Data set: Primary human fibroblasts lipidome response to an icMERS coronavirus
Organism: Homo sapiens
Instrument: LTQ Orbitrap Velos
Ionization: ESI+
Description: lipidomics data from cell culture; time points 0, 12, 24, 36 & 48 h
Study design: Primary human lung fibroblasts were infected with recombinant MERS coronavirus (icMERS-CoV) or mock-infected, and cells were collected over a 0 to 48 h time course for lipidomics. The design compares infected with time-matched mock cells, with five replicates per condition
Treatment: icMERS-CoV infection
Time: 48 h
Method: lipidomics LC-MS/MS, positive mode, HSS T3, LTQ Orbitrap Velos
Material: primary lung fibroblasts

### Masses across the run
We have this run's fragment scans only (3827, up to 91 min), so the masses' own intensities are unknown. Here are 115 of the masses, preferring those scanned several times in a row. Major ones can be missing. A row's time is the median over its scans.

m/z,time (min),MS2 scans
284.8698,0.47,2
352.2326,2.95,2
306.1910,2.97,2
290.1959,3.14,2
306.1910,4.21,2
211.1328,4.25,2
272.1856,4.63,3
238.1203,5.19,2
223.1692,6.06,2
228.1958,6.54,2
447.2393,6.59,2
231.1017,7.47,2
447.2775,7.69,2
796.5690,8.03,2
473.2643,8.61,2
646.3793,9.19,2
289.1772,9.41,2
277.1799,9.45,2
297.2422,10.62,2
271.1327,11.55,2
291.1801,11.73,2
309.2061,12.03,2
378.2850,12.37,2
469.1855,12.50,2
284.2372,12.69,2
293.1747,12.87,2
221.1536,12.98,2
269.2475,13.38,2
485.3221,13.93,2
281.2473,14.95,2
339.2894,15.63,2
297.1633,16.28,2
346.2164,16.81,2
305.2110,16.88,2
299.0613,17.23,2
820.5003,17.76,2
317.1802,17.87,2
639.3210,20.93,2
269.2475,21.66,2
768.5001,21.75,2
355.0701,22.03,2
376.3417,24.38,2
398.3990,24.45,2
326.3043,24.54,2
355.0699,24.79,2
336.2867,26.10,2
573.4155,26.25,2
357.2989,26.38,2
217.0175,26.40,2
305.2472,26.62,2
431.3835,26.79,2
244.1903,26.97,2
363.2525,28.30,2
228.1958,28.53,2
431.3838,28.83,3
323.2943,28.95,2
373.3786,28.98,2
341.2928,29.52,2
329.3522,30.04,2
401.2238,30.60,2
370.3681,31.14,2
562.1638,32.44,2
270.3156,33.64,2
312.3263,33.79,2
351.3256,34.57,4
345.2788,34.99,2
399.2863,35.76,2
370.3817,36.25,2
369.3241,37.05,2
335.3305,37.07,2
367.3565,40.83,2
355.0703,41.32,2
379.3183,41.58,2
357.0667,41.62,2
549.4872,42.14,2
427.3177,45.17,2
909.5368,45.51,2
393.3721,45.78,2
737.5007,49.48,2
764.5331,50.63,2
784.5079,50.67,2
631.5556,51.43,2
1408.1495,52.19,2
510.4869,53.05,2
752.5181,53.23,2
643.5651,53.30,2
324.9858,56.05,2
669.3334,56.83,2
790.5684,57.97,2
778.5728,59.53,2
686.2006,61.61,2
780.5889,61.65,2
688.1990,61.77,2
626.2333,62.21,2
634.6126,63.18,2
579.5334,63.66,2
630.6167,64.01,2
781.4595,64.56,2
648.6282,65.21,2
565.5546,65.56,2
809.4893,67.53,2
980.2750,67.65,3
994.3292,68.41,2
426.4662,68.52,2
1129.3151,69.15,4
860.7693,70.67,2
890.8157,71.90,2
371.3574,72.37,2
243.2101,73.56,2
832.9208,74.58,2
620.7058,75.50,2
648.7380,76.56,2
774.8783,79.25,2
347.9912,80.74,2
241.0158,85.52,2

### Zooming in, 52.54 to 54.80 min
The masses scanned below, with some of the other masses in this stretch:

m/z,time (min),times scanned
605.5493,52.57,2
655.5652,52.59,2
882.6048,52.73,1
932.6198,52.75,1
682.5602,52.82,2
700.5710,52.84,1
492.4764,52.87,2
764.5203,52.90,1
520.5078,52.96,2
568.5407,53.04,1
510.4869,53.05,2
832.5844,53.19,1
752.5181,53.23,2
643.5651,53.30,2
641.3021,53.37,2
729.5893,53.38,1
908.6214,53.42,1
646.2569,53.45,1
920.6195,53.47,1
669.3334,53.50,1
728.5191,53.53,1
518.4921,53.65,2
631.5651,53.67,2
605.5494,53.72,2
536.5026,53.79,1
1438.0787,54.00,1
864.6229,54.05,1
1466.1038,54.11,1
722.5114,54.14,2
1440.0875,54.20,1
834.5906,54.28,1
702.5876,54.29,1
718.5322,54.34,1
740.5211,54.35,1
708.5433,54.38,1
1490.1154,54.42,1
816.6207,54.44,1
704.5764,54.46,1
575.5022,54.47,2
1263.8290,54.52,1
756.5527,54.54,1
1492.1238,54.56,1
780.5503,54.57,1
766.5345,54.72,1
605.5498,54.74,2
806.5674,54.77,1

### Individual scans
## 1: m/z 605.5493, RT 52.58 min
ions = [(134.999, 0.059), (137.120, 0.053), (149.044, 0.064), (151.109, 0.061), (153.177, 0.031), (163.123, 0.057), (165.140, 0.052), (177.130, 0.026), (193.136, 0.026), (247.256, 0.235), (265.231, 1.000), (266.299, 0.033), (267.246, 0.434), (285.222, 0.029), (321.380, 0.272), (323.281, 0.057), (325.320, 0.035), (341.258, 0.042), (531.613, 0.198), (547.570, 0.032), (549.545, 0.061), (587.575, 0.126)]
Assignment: Ion formula C39H73O4+; adduct and structure open. A better scan would help confirm this.

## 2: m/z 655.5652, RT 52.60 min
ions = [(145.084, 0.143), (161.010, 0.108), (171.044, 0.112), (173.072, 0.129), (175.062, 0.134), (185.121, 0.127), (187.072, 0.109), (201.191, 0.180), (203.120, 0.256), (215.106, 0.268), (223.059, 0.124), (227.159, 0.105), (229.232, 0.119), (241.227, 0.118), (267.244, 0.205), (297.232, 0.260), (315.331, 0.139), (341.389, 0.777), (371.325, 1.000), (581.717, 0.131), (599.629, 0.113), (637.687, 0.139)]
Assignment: Ion formula C43H75O4+; adduct and structure open. A better scan would help confirm this. Much of the strong signal is not assigned to this ion.

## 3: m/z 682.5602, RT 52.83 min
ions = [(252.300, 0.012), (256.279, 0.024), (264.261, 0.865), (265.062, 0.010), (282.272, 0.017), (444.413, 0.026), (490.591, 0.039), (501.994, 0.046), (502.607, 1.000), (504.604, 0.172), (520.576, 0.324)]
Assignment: Reads as inorganic or metal-containing ion. (p = 0.80)

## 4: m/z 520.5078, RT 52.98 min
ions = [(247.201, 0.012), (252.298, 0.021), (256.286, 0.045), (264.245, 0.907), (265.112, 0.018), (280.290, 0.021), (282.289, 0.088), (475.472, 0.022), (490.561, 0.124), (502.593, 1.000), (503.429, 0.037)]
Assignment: Ion formula C34H66NO2+; adduct and structure open. A better scan would help confirm this. Much of the strong signal is not assigned to this ion.

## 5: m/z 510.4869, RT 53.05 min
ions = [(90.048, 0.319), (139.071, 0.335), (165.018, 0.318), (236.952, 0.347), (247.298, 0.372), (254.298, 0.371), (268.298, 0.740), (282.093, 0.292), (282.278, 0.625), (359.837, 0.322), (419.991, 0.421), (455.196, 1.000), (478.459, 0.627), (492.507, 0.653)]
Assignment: Ion formula probably C32H64NO3+.

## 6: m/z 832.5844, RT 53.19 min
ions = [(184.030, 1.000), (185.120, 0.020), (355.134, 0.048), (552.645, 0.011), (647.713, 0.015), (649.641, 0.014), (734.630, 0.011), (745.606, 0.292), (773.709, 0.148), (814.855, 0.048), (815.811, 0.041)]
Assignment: Likely the lipid PC 40:7 (C48H82NO8P, [M+H]+). (p = 0.74).
Peak assignments:
  355.134 = C24H19O3+

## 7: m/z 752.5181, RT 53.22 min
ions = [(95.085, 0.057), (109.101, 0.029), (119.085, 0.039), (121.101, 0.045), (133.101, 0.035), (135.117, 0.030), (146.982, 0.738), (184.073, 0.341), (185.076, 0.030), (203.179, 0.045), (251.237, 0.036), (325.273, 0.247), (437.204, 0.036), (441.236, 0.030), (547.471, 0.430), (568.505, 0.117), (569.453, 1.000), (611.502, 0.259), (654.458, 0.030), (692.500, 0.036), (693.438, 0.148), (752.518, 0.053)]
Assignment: Ion formula probably C40H76NNaO8P+. (p = 0.54).
Peak assignments:
  95.085 = C7H11+
  121.101 = C9H13+
  146.982 = C2H5NaO4P+
  203.179 = C15H23+
  325.273 = C20H37O3+
  752.518 = C40H76NNaO8P+ (precursor)

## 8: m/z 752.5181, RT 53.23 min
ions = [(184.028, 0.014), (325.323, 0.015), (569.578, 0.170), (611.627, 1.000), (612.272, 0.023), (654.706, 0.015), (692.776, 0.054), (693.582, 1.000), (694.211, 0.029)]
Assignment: Ion formula probably C40H76NNaO8P+. This ion alone may not settle the call. Much of the strong signal is not assigned to this ion.

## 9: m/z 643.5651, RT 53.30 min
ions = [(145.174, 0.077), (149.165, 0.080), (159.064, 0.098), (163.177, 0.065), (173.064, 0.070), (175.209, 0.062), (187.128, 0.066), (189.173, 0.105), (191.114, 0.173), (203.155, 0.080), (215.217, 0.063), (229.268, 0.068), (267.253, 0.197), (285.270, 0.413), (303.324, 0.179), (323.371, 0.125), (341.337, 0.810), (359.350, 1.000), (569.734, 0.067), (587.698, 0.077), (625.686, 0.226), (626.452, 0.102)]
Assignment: Ion formula probably C42H75O4+.

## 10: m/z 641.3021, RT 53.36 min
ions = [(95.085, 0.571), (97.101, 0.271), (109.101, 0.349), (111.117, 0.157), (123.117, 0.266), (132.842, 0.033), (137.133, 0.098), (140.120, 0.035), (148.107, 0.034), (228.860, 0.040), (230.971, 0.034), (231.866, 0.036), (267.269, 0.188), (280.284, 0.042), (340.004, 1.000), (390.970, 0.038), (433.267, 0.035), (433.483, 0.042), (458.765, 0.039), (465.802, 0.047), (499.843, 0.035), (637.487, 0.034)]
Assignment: Low-mass fragments fit 137.133 C10H17+, 123.117 C9H15+, 111.117 C8H15+, 109.101 C8H13+, 97.101 C7H13+, 95.085 C7H11+. Formula: undetermined. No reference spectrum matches.

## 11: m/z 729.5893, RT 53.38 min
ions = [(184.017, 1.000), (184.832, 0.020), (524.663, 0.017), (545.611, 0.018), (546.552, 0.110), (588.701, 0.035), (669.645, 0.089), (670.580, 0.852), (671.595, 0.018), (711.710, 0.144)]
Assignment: Ion formula probably C41H82N2O6P+. A better scan would help confirm this.

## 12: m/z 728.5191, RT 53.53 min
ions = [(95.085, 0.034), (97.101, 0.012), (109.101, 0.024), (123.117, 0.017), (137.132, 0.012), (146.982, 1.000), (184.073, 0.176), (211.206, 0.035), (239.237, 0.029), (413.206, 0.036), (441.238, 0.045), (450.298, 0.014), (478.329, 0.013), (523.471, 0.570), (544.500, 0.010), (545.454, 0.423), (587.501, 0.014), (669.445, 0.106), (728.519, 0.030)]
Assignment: Likely formula C38H76NO8P ([M+Na]+, ion C38H76NNaO8P+). (p = 0.90). Likely class: Glycerophospholipids.
Peak assignments:
  146.982 = C2H5NaO4P+
  441.238 = C21H39NaO6P+
  669.445 = C35H67NaO8P+
  728.519 = C38H76NNaO8P+ (precursor)

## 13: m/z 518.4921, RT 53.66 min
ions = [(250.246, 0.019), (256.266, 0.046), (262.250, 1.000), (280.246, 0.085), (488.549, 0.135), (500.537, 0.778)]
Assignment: Ion formula C34H64NO2+; adduct and structure open. A better scan would help confirm this.

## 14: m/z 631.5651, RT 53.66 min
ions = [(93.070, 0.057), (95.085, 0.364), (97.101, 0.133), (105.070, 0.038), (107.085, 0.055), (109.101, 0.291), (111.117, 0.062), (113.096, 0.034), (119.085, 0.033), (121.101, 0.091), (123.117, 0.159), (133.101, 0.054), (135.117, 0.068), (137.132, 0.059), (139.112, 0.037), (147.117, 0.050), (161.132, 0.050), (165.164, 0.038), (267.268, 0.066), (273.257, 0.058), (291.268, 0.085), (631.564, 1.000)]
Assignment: Likely formula C41H76O5 ([M+H-H2O]+, ion C41H75O4+). (p = 0.88). Likely class: Glycerolipids.
Peak assignments:
  93.070 = C7H9+
  95.085 = C7H11+
  97.101 = C7H13+
  105.070 = C8H9+
  107.085 = C8H11+
  109.101 = C8H13+
  111.117 = C8H15+
  113.096 = C7H13O+
  119.085 = C9H11+
  121.101 = C9H13+
  123.117 = C9H15+
  133.101 = C10H13+
  135.117 = C10H15+
  137.132 = C10H17+
  139.112 = C9H15O+
  147.117 = C11H15+
  161.132 = C12H17+
  165.164 = C12H21+
  267.268 = C18H35O+
  273.257 = C20H33+
  291.268 = C20H35O+
  631.564 = C41H75O4+ (precursor)

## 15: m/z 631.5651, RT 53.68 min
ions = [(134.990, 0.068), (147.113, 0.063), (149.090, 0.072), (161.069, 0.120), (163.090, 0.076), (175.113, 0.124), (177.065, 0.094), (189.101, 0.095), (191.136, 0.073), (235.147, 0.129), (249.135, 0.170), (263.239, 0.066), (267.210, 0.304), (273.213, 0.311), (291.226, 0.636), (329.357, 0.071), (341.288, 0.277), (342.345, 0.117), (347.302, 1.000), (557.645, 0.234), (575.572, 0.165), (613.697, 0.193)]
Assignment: Ion formula probably C41H75O4+.

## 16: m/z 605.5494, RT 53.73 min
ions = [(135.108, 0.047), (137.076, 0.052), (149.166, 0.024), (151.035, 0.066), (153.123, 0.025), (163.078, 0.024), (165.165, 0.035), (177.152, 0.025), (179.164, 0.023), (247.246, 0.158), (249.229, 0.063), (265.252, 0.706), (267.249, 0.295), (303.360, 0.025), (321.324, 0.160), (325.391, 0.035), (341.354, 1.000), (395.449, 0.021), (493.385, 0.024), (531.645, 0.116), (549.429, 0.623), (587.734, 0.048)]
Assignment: Ion formula probably C39H73O4+.

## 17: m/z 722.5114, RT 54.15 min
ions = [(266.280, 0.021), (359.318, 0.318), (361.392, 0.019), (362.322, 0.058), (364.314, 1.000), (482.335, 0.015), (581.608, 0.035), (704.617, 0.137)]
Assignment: Ion formula C41H73NO7P+; adduct and structure open. A better scan would help confirm this.

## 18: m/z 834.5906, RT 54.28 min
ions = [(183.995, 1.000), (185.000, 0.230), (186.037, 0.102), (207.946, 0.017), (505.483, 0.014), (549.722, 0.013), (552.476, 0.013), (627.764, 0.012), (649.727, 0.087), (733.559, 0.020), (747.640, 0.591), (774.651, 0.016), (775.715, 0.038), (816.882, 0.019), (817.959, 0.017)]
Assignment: A weak lead: PC 40:7, C48H82NO8P, [M+H]+. The selected precursor is its M+2 isotope peak. (p = 0.58)

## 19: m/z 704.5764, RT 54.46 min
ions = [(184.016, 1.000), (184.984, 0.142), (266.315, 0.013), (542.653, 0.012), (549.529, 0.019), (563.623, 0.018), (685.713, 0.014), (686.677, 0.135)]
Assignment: Ion formula probably C39H80N2O6P+. The selected precursor is its M+1 isotope peak. (p = 0.53)

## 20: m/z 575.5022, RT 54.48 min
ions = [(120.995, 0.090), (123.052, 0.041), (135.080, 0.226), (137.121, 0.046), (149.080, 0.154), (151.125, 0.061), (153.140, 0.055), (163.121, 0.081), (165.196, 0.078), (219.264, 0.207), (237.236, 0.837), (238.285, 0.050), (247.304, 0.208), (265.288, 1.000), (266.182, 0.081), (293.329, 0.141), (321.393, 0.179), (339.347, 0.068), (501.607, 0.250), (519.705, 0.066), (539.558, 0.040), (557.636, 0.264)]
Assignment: Ion formula probably C37H67O4+.

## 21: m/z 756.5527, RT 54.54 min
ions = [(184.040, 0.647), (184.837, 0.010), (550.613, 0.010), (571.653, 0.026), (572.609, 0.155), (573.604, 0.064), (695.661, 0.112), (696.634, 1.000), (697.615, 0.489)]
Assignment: Ion formula probably C42H79NO8P+. Much of the strong signal is not assigned to this ion.

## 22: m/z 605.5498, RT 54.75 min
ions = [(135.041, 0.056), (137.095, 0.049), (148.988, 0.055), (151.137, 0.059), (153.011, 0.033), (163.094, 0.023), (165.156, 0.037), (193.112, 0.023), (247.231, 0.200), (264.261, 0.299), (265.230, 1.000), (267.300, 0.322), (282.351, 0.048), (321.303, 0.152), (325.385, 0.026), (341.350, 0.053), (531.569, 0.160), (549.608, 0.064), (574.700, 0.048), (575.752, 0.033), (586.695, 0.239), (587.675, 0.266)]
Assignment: Ion formula C39H73O4+; adduct and structure open. A better scan would help confirm this.

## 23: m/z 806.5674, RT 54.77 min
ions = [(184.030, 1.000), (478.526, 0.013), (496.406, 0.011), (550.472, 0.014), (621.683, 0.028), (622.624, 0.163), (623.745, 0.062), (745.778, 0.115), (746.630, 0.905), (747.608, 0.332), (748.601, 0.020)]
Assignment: A weak lead: PC 38:6, C46H80NO8P, [M+H]+.

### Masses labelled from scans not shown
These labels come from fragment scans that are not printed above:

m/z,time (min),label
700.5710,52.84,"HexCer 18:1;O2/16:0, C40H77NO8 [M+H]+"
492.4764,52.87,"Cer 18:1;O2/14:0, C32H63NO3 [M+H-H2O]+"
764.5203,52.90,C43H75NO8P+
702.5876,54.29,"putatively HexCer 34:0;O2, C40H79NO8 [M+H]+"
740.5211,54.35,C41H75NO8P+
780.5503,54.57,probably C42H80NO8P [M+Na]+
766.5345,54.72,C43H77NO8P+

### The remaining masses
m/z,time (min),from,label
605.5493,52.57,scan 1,probably C39H73O4+
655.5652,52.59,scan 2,probably C43H75O4+ (the spectrum may be mixed)
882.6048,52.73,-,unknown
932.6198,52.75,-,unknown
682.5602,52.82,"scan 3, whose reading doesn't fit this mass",unknown
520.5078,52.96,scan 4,probably C34H66NO2+ (the spectrum may be mixed)
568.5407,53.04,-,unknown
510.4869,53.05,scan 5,tentatively C32H64NO3+
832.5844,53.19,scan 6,"likely PC 40:7, C48H82NO8P [M+H]+"
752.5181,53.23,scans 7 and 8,tentatively C40H76NNaO8P+
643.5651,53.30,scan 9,tentatively C42H75O4+
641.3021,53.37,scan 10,unknown
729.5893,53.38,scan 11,tentatively C41H82N2O6P+
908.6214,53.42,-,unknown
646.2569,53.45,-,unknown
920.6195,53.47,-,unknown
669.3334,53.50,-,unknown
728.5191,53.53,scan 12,probably C38H76NO8P [M+Na]+
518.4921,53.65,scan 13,probably C34H64NO2+
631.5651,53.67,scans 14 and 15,probably C41H76O5 [M+H-H2O]+
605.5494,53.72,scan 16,tentatively C39H73O4+
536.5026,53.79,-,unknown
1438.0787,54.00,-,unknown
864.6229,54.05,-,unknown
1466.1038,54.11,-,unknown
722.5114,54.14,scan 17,probably C41H73NO7P+
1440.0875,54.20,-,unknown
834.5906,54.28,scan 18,perhaps an isotope peak of C48H83NO8P+
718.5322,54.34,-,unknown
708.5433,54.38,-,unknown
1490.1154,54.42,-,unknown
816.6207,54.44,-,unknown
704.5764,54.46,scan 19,perhaps an isotope peak of C39H80N2O6P+
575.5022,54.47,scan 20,tentatively C37H67O4+
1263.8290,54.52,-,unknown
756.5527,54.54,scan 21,tentatively C42H79NO8P+ (the spectrum may be mixed)
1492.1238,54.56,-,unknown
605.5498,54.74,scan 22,probably C39H73O4+
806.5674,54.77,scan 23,"tentatively PC 38:6, C46H80NO8P [M+H]+"